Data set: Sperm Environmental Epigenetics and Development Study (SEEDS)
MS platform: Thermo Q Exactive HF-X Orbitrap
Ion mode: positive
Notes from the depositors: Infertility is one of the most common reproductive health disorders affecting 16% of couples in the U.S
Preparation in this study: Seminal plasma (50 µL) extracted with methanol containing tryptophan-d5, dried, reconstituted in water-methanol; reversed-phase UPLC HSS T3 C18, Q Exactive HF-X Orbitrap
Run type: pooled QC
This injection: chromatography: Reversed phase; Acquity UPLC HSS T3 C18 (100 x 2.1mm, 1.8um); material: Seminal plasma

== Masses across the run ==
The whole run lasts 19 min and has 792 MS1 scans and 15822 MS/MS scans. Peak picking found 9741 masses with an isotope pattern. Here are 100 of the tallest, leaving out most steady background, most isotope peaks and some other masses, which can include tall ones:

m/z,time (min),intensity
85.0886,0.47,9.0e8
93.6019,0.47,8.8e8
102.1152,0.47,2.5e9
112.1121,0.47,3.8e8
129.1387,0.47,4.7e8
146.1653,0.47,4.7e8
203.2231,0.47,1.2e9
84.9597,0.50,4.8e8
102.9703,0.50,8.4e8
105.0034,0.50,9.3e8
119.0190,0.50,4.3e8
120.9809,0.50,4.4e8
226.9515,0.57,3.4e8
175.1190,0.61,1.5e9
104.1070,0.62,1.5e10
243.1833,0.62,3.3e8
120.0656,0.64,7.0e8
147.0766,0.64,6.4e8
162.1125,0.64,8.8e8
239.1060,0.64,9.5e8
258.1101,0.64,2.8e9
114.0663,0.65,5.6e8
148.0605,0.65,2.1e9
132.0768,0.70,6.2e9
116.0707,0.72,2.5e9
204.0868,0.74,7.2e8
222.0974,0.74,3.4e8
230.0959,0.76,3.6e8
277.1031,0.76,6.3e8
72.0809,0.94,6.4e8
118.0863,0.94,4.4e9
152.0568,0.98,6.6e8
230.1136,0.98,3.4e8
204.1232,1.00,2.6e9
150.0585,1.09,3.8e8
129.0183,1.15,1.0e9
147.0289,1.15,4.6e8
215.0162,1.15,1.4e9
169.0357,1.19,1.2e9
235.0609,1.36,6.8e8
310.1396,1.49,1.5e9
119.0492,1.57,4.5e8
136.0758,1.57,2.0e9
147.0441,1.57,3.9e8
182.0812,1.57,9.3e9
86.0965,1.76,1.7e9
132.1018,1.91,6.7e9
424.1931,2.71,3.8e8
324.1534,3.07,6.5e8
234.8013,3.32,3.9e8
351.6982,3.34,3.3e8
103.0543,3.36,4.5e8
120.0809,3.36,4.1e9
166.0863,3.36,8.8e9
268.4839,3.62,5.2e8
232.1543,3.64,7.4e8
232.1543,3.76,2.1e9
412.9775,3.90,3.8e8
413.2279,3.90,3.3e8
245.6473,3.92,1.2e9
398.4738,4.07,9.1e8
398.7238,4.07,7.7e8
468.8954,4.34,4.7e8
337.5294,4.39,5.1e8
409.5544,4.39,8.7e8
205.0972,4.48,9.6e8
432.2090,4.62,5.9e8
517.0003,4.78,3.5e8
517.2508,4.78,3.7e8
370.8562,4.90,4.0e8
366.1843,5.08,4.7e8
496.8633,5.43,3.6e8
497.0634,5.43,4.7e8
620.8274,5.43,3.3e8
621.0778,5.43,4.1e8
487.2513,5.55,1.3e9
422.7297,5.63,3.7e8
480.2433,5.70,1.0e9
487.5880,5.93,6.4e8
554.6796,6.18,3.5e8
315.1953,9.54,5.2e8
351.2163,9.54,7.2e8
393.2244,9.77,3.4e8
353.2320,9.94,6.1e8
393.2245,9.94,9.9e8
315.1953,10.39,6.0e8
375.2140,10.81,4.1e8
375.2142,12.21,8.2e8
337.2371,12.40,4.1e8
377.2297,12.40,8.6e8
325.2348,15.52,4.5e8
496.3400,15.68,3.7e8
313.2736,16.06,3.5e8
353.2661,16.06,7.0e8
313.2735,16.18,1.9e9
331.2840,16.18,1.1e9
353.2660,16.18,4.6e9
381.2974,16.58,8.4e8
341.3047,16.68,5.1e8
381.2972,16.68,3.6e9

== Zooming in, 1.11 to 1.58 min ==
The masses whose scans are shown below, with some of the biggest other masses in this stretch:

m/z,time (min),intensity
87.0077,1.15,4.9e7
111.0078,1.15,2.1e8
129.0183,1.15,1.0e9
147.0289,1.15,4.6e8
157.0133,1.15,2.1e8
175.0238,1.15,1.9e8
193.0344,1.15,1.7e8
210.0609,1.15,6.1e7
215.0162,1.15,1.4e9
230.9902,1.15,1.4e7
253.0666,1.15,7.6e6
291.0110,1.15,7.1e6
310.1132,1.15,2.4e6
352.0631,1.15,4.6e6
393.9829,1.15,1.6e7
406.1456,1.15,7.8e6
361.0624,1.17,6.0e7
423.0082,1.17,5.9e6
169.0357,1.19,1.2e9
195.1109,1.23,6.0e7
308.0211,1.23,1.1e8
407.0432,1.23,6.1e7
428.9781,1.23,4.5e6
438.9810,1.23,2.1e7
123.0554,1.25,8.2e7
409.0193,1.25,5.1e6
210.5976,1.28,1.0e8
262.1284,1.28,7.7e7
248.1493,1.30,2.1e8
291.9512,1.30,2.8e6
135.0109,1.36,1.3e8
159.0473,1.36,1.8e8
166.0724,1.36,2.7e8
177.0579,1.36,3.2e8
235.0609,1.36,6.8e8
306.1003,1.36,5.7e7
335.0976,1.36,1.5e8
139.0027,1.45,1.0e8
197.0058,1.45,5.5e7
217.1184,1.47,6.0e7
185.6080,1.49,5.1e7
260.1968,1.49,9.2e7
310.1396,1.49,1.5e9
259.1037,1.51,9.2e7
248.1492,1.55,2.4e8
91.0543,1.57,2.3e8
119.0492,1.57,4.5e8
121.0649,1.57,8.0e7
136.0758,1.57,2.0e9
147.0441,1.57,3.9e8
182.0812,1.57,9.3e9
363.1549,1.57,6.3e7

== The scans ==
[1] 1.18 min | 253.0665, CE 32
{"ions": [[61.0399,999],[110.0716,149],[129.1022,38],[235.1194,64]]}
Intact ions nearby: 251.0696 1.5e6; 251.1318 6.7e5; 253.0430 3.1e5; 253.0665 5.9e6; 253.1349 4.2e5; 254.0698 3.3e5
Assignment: Ion formula probably C7H13N2O8+.

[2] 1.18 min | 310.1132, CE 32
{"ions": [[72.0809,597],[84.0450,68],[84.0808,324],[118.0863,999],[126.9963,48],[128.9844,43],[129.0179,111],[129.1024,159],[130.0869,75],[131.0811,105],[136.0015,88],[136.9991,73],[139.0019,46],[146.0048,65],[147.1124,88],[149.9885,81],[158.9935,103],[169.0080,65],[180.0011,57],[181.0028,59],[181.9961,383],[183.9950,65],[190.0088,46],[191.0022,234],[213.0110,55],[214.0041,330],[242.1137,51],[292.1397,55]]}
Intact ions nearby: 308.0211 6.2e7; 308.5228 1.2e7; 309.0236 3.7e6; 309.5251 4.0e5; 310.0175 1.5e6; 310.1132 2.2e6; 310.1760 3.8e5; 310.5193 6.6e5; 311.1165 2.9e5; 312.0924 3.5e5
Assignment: Ion C11H20NO9+, likely [M+H]+ of C11H19NO9; structure open. The spectrum may be mixed.
Peaks:
m/z 158.9935 C5H3O6+
m/z 130.0869 C6H12NO2+ (loss of C5H8O7)
m/z 129.0179 C5H5O4+ (loss of C6H15NO5)
m/z 118.0863 C5H12NO2+ (loss of C6H8O7)
m/z 84.0808 C5H10N+
m/z 84.0450 C4H6NO+
m/z 72.0809 C4H10N+
Chance of each structure for C11H19NO9 [M+H]+:
CC(C)C(NC(=O)C(O)C(O)C(O)C(O)C(=O)O)C(=O)O (in silico): 9%
CC(C)C(N)C(=O)OC(C(=O)O)C(O)C(O)C(O)C(=O)O (in silico): 5%
something else: 86%

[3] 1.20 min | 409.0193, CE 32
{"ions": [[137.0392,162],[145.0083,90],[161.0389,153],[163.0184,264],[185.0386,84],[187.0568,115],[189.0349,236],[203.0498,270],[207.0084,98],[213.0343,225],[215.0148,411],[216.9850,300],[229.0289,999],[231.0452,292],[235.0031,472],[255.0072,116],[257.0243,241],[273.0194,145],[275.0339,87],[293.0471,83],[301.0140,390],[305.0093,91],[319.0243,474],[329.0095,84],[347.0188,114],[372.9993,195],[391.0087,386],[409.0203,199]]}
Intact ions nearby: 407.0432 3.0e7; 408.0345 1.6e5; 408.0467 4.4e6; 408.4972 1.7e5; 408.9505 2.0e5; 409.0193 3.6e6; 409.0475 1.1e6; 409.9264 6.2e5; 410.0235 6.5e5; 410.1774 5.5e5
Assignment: Reads as metal adduct ion.

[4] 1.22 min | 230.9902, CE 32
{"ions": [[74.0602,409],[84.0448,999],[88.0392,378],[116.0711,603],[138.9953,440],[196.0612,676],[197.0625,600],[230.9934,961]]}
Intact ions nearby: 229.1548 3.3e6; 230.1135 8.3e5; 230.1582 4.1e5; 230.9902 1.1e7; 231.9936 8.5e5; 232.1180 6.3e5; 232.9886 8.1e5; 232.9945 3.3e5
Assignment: Composition C6H8KO7+; not identified further. This ion alone may not settle the call. Some main peaks are unassigned, so the spectrum may be mixed.

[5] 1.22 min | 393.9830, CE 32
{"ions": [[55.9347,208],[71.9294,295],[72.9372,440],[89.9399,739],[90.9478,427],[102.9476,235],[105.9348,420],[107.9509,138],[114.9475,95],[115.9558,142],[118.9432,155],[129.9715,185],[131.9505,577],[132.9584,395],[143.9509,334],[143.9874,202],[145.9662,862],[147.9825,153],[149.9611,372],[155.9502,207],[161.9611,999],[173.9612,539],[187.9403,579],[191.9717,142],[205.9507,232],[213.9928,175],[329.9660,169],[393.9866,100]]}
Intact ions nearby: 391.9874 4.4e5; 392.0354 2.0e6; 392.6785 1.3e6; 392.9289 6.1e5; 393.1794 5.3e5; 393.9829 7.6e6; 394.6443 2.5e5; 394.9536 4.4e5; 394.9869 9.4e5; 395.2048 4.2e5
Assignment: Reads as inorganic or metal-containing ion.

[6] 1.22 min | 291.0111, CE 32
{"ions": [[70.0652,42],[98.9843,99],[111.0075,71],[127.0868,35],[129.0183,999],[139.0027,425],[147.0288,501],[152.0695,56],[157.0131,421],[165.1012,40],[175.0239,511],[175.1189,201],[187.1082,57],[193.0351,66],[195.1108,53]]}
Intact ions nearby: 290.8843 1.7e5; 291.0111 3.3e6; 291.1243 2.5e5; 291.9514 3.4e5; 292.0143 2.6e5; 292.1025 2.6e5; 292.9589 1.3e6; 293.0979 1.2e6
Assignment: Ion C6H12O11P+, likely [M+H]+ of C6H11O11P; structure open.
Peaks:
m/z 193.0351 C6H9O7+ (loss of H3PO4)
m/z 157.0131 C6H5O5+
m/z 147.0288 C5H7O5+ (loss of CH5O6P)
m/z 129.0183 C5H5O4+
m/z 111.0075 C5H3O3+
m/z 98.9843 H4O4P+ (loss of C6H8O7)

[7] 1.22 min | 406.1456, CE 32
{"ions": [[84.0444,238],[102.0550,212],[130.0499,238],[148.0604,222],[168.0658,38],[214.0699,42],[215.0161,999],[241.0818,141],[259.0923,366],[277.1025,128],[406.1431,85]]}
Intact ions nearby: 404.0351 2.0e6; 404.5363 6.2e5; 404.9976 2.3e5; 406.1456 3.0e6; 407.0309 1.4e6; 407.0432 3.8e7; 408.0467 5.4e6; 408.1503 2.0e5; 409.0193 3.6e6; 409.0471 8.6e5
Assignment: Composition C15H24N3O10+; not identified further. Likely class: Carboxylic acids and derivatives.
Peaks:
m/z 406.1431 C15H24N3O10+ (precursor)
m/z 277.1025 C10H17N2O7+ (loss of C5H7NO3)
m/z 259.0923 C10H15N2O6+ (loss of C5H9NO4)
m/z 241.0818 C10H13N2O5+ (loss of C5H11NO5)
m/z 148.0604 C5H10NO4+
m/z 130.0499 C5H8NO3+
m/z 102.0550 C4H8NO2+
m/z 84.0444 C4H6NO+

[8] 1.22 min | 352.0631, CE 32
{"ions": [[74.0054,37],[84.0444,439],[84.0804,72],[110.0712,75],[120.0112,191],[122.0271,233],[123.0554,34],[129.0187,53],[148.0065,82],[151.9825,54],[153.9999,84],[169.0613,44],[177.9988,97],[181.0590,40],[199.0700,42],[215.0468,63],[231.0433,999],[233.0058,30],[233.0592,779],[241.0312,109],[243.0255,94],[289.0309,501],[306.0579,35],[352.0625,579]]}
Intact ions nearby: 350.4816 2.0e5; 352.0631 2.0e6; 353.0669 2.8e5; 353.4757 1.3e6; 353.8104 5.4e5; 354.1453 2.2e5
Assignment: Ion C11H18N3O6S2+, likely [M+H]+ of C11H17N3O6S2; structure open.
Peaks:
m/z 352.0625 C11H18N3O6S2+ (precursor)
m/z 289.0309 C10H13N2O4S2+ (loss of CH5NO2)
m/z 243.0255 C9H11N2O2S2+ (loss of C2H7NO4)
m/z 241.0312 C6H13N2O4S2+ (loss of C5H5NO2)
m/z 233.0592 C8H13N2O4S+ (loss of C3H5NO2S)
m/z 231.0433 C8H11N2O4S+ (loss of C3H7NO2S)
m/z 177.9988 C5H8NO2S2+ (loss of C6H10N2O4)
m/z 169.0613 C7H9N2O3+ (loss of C4H9NO3S2)
m/z 153.9999 C3H8NO2S2+ (loss of C8H10N2O4)
m/z 148.0065 C4H6NO3S+
m/z 129.0187 C5H5O4+
m/z 122.0271 C3H8NO2S+
m/z 120.0112 C3H6NO2S+
m/z 110.0712 C5H8N3+
m/z 84.0804 C5H10N+
m/z 84.0444 C4H6NO+

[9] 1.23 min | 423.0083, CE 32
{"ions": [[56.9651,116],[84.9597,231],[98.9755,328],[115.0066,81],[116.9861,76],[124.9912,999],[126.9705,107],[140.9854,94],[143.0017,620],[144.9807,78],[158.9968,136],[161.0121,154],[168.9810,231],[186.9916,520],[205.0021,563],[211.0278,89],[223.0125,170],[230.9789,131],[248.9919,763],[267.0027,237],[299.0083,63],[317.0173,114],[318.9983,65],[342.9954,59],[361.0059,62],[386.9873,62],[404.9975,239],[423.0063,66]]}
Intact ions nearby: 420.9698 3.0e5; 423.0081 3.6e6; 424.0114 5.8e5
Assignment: Likely calcium adduct ion: CaC13H14NO11Na+.

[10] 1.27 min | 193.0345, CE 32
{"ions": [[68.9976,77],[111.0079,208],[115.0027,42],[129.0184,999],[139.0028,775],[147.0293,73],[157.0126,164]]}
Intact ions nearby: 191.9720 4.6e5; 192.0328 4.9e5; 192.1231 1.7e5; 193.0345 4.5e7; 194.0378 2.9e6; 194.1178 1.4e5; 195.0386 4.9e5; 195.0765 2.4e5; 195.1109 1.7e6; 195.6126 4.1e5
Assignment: Elutes with scan 4, and the two masses fit one molecule, C6H8O7, as [M+K]+ there and [M+H]+ here. [M+H]+ of Citric acid (C6H8O7); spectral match. O=C(O)CC(O)(CC(=O)O)C(=O)O. (Organic acids and derivatives > Carboxylic acids and derivatives).
Peaks:
m/z 157.0126 C6H5O5+ (loss of 2 H2O)
m/z 147.0293 C5H7O5+ (loss of CH2O2)
m/z 129.0184 C5H5O4+ (loss of CH2O2 + H2O)
m/z 115.0027 C4H3O4+ (loss of C2H6O3)
m/z 111.0079 C5H3O3+
m/z 68.9976 C3HO2+ (loss of C3H8O5)

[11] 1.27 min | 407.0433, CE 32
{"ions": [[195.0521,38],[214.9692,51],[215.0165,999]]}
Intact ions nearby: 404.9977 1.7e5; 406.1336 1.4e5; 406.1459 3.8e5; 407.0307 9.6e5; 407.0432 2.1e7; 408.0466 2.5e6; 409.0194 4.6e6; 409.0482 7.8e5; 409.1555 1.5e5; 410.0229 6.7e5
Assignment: Ion formula probably C12H16NaO14+. This ion alone may not settle the call.
Peaks:
m/z 215.0165 C6H8NaO7+ (loss of C6H8O7)

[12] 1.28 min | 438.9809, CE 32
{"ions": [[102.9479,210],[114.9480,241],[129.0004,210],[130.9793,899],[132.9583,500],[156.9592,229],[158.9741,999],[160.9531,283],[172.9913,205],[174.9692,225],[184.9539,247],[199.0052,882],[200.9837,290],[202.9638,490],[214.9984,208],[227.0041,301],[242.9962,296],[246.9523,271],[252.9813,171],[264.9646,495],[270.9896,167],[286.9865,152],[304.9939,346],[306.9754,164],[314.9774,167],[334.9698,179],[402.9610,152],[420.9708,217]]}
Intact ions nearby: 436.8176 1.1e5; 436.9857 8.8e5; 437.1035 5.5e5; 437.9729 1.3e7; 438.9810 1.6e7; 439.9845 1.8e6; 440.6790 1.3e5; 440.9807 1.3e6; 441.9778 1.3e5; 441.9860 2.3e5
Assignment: Reads as inorganic or metal-containing ion.

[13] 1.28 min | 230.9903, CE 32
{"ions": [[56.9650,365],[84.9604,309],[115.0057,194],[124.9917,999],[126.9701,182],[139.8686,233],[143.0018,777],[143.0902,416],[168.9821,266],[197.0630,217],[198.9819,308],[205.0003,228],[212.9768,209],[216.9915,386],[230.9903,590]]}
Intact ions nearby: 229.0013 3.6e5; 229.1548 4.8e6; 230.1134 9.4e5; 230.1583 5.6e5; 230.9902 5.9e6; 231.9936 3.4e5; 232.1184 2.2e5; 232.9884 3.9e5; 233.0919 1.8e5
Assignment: Comes out with scan 10, and together they fit one molecule, C6H8O7, as [M+H]+ there and [M+K]+ here. So this ion is probably C6H8KO7+.

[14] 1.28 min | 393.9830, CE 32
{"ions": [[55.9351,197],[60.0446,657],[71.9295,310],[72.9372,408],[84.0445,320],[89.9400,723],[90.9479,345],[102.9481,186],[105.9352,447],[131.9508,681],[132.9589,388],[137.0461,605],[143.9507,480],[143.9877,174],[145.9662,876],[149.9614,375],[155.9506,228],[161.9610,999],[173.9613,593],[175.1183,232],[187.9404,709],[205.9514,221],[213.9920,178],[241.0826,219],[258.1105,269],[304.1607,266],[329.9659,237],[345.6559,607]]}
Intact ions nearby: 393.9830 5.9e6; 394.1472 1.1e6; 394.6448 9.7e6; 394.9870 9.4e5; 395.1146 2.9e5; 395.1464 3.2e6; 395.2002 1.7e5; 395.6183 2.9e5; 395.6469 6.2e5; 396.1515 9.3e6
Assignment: Reads as inorganic or metal-containing ion. The spectrum may be mixed.

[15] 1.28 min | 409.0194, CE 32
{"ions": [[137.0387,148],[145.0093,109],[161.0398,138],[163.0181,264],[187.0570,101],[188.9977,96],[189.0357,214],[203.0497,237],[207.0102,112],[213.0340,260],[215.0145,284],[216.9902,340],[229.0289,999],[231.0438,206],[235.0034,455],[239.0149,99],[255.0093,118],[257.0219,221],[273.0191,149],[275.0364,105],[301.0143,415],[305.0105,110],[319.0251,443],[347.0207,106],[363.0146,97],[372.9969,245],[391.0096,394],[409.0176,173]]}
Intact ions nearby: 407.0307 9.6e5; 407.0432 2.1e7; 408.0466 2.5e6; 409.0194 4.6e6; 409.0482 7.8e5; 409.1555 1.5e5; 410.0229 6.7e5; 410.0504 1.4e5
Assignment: Reads as metal adduct ion.

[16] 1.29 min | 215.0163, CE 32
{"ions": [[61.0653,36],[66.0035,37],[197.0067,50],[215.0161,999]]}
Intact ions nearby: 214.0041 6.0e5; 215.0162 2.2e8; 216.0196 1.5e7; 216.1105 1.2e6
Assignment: Comes out with scan 10, and the two masses fit one molecule, C6H8O7, as [M+H]+ there and [M+Na]+ here. The ion is then C6H8NaO7+.

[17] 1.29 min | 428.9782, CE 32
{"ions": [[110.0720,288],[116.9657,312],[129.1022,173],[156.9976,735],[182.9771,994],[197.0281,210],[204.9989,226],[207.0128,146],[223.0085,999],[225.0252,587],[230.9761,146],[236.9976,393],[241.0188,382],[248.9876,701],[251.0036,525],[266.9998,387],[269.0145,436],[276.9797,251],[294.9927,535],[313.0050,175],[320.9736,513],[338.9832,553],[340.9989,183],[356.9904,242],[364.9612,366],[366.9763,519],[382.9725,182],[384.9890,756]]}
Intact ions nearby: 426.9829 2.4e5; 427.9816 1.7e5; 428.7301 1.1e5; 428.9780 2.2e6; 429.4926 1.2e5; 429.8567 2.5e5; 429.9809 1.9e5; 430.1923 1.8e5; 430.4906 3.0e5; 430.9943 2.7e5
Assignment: Mass differences fit CO2 to 384.9890, CH2O2 to 382.9725. By mass alone: 129.1022 C6H13N2O+.

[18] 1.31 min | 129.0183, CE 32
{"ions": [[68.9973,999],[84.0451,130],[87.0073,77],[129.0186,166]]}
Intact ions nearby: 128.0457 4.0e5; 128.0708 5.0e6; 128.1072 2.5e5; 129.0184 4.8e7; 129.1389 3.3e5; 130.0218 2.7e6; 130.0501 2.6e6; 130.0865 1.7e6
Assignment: Composition C5H5O4+; not identified further. This scan alone may not settle the call.
Peaks:
m/z 129.0186 C5H5O4+ (precursor)
m/z 87.0073 C3H3O3+ (loss of C2H2O)
m/z 68.9973 C3HO2+ (loss of C2H4O2)
Chance of each structure for C5H4O4 [M+H]+:
4,5-dihydroxypyran-2-one, O=c1cc(O)c(O)co1: 11%
2-methylidene-1,3-dioxane-4,6-dione, C=C1OC(=O)CC(=O)O1: 4%
O=C1C=C(O)OC(=O)C1 (in silico): 4%
1,4-dioxepine-5,7-dione, O=C1CC(=O)OC=CO1: 3%
something else: 78%

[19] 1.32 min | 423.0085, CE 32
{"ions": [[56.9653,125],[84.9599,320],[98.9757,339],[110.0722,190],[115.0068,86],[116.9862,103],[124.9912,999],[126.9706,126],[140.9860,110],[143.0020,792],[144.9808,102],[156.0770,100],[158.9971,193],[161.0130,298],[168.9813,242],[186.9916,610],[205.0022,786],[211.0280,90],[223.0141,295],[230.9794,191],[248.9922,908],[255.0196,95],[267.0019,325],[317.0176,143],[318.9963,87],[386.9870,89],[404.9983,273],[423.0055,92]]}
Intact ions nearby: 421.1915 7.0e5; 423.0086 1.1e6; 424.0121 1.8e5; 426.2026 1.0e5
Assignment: Likely calcium adduct ion: CaC13H14NO11Na+.

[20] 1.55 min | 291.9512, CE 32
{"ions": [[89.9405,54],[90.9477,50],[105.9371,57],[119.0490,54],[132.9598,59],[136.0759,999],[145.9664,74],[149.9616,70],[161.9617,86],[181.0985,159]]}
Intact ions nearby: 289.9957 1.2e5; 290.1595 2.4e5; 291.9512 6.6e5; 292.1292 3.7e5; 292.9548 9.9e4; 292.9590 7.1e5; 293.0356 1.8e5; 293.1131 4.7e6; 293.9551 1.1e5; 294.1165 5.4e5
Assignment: Reads as inorganic or metal-containing ion. This scan alone may not settle the call.

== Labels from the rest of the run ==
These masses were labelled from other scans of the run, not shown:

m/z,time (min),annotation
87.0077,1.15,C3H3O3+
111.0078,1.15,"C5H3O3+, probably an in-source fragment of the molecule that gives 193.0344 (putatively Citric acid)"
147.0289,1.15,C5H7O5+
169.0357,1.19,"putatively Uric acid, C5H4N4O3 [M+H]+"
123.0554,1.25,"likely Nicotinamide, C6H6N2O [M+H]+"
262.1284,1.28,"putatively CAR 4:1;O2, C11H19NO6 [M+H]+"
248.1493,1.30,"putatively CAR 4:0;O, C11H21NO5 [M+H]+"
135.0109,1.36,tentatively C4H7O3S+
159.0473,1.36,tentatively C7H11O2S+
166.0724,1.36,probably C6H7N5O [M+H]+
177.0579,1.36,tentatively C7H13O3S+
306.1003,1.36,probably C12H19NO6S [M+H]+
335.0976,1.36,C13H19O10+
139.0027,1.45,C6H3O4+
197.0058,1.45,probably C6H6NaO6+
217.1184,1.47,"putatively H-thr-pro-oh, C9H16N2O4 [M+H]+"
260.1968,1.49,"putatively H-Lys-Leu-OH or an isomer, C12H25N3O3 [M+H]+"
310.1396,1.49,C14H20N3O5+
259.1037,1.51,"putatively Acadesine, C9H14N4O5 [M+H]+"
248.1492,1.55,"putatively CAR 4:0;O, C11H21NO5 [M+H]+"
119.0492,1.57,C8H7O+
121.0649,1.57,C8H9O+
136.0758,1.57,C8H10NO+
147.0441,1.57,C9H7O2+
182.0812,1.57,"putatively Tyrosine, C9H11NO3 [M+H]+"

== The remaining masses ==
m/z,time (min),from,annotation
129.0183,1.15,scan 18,probably C5H5O4+
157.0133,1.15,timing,probably [M+H-2H2O]+ of the molecule that gives 193.0344 (putatively Citric acid)
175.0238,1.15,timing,probably [M+H-H2O]+ of the molecule that gives 193.0344 (putatively Citric acid)
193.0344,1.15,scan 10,"putatively Citric acid, C6H8O7 [M+H]+"
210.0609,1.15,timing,probably [M+NH4]+ of the molecule that gives 193.0344 (putatively Citric acid)
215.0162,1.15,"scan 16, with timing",probably [M+Na]+ of the molecule that gives 193.0344 (putatively Citric acid)
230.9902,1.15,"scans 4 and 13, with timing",probably [M+K]+ of the molecule that gives 193.0344 (putatively Citric acid)
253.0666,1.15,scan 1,tentatively C7H13N2O8+
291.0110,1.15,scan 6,probably C6H11O11P [M+H]+
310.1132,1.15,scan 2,probably C11H19NO9 [M+H]+ (the spectrum may be mixed)
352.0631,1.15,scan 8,probably C11H17N3O6S2 [M+H]+
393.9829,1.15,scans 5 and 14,probably an inorganic or metal-containing ion
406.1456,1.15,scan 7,C15H24N3O10+
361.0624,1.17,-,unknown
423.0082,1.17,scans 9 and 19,probably a calcium adduct ion
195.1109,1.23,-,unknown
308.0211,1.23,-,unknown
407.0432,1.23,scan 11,tentatively C12H16NaO14+
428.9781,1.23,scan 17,unknown
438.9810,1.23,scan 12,probably an inorganic or metal-containing ion
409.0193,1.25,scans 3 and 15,probably a metal adduct ion
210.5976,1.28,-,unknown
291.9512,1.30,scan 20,probably an inorganic or metal-containing ion
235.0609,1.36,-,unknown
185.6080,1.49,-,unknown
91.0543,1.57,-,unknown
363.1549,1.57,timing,probably [2M+H]+ of the molecule that gives 182.0812 (putatively Tyrosine)

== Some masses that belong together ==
- At 1.15 min, 7 masses probably come from one molecule, putatively Citric acid (C6H8O7): 193.0344 [M+H]+, 215.0162 [M+Na]+, 210.0609 [M+NH4]+, 230.9902 [M+K]+, 175.0238 [M+H-H2O]+, 157.0133 [M+H-2H2O]+ and 111.0078 fragment.
- At 1.57 min, 2 masses probably come from one molecule, putatively Tyrosine (C9H11NO3): 182.0812 [M+H]+ and 363.1549 [2M+H]+.